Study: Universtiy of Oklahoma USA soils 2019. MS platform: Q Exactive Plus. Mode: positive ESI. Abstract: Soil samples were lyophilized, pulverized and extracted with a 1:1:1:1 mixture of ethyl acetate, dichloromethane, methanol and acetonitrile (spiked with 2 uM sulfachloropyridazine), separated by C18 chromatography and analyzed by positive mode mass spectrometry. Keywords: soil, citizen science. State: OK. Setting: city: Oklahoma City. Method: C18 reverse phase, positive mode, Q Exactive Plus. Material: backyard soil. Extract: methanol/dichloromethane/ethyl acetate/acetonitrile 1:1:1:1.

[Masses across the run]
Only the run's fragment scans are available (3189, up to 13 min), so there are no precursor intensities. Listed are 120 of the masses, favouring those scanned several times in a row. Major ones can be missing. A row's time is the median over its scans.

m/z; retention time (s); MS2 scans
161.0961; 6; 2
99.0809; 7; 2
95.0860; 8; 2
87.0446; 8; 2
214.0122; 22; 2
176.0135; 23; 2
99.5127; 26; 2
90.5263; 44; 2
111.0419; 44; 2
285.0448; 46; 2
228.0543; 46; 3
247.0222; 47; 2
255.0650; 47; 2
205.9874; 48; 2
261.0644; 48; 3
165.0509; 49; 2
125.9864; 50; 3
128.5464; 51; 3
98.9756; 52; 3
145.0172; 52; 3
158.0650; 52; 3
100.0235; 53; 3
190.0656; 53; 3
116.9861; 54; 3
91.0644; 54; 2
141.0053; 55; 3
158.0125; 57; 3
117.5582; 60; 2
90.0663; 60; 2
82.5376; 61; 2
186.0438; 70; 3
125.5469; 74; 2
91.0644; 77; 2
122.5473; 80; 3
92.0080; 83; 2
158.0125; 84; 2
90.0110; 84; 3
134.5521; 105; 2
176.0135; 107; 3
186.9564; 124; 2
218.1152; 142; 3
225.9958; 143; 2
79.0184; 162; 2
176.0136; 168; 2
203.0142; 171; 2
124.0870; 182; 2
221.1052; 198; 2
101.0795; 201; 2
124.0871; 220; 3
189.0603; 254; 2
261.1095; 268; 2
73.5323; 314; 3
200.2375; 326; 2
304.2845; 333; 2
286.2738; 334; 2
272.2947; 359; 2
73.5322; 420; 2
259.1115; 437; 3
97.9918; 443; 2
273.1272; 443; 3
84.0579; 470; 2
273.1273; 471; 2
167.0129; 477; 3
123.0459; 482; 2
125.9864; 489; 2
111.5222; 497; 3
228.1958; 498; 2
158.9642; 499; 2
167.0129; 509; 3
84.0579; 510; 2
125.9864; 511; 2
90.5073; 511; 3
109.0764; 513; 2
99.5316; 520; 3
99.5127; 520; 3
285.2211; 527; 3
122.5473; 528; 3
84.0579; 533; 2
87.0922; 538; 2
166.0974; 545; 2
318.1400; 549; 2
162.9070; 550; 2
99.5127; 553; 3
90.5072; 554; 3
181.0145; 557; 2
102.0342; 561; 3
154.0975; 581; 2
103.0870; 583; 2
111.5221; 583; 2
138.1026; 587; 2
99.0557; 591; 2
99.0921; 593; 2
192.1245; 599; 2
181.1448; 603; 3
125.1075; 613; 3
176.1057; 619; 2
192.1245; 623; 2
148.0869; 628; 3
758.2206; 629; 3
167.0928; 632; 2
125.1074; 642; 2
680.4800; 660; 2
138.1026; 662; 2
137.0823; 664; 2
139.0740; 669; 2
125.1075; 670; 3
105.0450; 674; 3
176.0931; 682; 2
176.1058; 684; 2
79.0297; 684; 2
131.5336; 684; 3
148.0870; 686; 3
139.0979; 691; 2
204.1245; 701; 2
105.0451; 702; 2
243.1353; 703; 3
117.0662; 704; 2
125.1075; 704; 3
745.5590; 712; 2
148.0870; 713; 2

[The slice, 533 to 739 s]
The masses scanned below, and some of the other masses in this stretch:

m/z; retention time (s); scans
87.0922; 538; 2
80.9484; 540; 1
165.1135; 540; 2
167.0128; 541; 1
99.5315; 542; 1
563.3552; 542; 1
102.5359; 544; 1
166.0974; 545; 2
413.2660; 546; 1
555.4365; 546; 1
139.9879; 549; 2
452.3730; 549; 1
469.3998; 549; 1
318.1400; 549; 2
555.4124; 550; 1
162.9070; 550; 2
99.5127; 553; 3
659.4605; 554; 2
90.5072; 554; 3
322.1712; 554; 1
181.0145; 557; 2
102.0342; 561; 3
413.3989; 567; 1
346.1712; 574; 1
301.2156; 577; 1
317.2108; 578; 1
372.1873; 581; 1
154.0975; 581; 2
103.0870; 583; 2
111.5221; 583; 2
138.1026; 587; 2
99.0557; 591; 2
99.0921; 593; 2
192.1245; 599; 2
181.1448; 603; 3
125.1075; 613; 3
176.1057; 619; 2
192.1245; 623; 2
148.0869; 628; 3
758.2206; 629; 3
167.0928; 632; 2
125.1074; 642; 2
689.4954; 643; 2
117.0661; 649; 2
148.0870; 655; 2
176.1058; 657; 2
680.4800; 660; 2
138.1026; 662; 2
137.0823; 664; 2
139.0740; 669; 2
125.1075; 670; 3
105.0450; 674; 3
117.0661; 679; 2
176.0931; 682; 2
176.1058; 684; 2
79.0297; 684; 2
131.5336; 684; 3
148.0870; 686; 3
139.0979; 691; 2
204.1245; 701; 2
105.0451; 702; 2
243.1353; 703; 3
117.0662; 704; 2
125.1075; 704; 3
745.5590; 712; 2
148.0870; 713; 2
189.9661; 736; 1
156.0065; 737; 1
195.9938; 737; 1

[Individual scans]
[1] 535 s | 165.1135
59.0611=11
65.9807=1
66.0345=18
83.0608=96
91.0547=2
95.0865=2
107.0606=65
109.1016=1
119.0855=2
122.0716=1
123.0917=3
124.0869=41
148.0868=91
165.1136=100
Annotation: Composition C8H13N4+; not identified further.

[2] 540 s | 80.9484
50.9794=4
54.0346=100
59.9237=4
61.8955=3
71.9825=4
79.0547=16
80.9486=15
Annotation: No annotation.

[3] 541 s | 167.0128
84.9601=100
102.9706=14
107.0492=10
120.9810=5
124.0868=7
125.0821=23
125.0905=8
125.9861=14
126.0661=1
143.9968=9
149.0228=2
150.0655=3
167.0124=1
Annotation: Reads as inorganic or metal-containing ion.

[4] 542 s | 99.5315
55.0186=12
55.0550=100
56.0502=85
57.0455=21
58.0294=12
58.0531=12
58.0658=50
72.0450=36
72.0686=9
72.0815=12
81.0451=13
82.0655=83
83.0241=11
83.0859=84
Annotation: Unassigned.

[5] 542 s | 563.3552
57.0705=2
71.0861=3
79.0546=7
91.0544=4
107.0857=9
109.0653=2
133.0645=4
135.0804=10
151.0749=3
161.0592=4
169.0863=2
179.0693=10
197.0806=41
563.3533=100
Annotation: Low-mass fragments fit 107.0857 C8H11+, 91.0544 C7H7+, 79.0546 C6H7+, 71.0861 C5H11+, 57.0705 C4H9+. Tentative formulas, best first: C30H52NaO8+, score 0.15; C32H51O8+, score 0.08.

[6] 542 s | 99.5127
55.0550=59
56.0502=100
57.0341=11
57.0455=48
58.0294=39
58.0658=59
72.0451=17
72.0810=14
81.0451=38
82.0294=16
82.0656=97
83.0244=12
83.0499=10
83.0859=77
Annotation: Unknown.

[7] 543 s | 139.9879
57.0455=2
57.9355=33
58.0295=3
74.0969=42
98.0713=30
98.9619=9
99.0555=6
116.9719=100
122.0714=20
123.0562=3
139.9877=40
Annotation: Not annotated.

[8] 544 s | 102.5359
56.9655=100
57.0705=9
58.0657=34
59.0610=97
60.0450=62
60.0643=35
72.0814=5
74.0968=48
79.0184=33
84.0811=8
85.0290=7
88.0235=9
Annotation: Unknown.

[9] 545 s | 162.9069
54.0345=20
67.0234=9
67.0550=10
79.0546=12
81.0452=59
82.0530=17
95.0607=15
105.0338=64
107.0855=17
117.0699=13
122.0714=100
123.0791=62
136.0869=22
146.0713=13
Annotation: Unassigned.

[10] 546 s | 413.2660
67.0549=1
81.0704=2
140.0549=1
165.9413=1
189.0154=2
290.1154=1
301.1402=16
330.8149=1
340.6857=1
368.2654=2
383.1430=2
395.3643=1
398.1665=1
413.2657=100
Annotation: Tentatively Diisooctyl phthalate, CC(C)CCCCCOC(=O)c1ccccc1C(=O)OCCCCCC(C)C or a related isomer (C24H38O4, [M+Na]+). Class: Benzene and substituted derivatives.

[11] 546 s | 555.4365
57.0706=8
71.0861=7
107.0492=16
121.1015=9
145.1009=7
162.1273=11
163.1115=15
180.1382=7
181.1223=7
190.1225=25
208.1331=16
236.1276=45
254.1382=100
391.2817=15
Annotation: Low-mass fragments fit 162.1273 C11H16N+, 145.1009 C11H13+, 121.1015 C9H13+, 71.0861 C5H11+, 57.0706 C4H9+. Tentative formulas, best first: C31H59N2O6+, score 0.48.

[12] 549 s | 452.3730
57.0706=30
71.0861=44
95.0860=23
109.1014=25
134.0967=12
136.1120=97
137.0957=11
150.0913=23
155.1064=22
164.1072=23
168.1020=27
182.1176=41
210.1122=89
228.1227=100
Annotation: Ion formula probably C27H50NO4+. Class: Fatty Acyls.

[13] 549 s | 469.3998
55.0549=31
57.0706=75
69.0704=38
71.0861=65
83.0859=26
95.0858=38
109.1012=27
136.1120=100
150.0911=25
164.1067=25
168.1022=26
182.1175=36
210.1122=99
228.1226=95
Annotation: Ion formula probably C27H53N2O4+.

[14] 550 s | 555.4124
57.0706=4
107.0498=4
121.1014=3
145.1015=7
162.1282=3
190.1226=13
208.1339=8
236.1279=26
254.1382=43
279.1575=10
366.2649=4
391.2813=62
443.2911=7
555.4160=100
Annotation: Low-mass fragments fit 162.1282 C11H16N+, 145.1015 C11H13+, 121.1014 C9H13+, 107.0498 C7H7O+, 57.0706 C4H9+. Tentative formulas, best first: C27H60N2O7P+, score 0.11.

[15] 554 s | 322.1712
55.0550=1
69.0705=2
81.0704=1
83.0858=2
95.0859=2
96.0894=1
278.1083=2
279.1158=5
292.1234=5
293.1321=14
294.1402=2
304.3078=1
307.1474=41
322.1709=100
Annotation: Low-mass fragments fit 83.0858 C6H11+, 69.0705 C5H9+.

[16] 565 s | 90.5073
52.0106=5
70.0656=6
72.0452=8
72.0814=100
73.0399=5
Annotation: Not annotated.

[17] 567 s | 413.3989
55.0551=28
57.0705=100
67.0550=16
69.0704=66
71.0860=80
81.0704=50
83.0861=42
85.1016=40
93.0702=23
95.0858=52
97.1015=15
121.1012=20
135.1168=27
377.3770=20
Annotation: Composition C26H53O3+; not identified further. This ion alone may not settle the call.

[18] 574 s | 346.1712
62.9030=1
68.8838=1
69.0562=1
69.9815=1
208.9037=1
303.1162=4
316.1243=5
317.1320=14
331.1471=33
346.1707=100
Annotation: Ion formula probably C22H21FN3+.
Candidates for C22H20FN3 [M+H]+, with the chance of each:
CCc1ccc(-c2ccc(-c3ccc(F)cc3C)c3nn(C)nc23)cc1: 19%
9-(3-fluorophenyl)-6-imino-N,N,10-trimethylacridin-3-amine, CN(C)c1ccc2c(-c3cccc(F)c3)c3ccc(=N)cc-3n(C)c2c1: 3%
none of these: 78%

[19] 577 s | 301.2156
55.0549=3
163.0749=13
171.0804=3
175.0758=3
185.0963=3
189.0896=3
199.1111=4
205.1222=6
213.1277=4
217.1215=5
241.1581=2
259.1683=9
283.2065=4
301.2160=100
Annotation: Ion C20H29O2+, likely [M+H]+ of C20H28O2; structure open. Class: Prenol lipids.
Candidates for C20H28O2 [M+H]+, with the chance of each:
Sugiol, CC(C)c1cc2c(cc1O)C1(C)CCCC(C)(C)C1CC2=O: 18%
CC(C)c1cc2c(cc1O)C(=O)CC1C(C)(C)CCCC21C: 9%
CC(C)C1=C2CCC3C(C)(C)CCCC3(C)C2=CC(=O)C1=O: 8%
Buddlejone, CC(C)C1=CC=C2C(=C(O)CC3C(C)(C)CCCC23C)C1=O: 7%
none of these: 58%

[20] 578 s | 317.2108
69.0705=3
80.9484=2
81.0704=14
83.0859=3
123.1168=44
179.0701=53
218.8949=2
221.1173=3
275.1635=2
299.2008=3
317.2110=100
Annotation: Composition C20H29O3+; not identified further.

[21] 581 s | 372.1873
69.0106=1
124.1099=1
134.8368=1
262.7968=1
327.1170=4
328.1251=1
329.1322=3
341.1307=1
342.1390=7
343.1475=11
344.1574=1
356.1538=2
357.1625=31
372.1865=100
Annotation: Tentative formulas, best first: C14H30NO10+, score 0.31.

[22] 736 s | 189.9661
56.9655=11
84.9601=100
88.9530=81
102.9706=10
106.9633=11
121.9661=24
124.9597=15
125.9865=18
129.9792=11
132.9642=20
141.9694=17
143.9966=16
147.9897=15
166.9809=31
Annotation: Reads as inorganic or metal-containing ion.

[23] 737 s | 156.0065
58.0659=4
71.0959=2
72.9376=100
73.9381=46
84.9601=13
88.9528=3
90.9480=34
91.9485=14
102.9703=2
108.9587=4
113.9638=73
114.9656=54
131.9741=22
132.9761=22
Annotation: Reads as inorganic or metal-containing ion.

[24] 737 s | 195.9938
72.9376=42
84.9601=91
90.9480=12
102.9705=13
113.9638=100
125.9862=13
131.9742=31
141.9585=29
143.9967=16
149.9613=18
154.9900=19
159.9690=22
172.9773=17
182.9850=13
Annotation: Reads as inorganic or metal-containing ion.

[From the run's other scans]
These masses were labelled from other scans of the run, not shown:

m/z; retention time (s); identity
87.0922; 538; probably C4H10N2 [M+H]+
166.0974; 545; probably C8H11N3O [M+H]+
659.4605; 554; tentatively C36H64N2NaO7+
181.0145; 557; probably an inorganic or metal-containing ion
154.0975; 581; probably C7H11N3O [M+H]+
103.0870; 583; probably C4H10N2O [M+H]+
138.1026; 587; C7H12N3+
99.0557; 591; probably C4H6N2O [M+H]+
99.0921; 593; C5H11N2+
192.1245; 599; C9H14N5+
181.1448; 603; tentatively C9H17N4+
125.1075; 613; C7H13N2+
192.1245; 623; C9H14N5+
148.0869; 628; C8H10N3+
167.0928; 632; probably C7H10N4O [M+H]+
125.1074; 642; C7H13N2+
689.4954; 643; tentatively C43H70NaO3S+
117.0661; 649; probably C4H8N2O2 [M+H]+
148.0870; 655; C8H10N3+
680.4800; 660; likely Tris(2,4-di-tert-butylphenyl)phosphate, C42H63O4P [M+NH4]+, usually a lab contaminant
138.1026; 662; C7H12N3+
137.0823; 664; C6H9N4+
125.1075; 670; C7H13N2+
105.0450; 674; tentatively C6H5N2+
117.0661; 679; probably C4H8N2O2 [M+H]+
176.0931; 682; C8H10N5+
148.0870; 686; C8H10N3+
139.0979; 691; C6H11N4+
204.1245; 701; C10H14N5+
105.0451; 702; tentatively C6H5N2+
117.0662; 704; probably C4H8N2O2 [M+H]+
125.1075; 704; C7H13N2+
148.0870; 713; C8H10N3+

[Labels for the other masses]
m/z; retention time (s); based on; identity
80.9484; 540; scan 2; unknown
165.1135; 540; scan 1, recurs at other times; C8H13N4+ (perhaps background, or a peak's tail)
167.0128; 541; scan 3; probably an inorganic or metal-containing ion
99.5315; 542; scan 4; unknown
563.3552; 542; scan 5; unknown
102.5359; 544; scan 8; unknown
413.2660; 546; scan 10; tentatively Diisooctyl phthalate or an isomer, C24H38O4 [M+Na]+, usually a lab contaminant
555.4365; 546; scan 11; unknown
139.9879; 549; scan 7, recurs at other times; unknown (perhaps background, or a peak's tail)
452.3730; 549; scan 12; tentatively C27H50NO4+
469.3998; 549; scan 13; tentatively C27H53N2O4+
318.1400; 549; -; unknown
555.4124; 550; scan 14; unknown
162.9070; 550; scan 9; unknown
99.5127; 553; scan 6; unknown
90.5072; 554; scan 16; unknown
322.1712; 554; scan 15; unknown
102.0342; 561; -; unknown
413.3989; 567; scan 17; probably C26H53O3+
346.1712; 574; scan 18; tentatively C22H21FN3+
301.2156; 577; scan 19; probably C20H28O2 [M+H]+
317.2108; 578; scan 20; C20H29O3+
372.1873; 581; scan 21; unknown
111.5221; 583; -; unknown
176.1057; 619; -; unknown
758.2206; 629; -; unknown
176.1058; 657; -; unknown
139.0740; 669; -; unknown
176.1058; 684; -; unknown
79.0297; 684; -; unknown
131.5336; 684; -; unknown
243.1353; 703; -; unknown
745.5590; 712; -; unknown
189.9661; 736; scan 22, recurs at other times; probably an inorganic or metal-containing ion (perhaps background, or a peak's tail)
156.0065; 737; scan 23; probably an inorganic or metal-containing ion
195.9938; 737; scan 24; probably an inorganic or metal-containing ion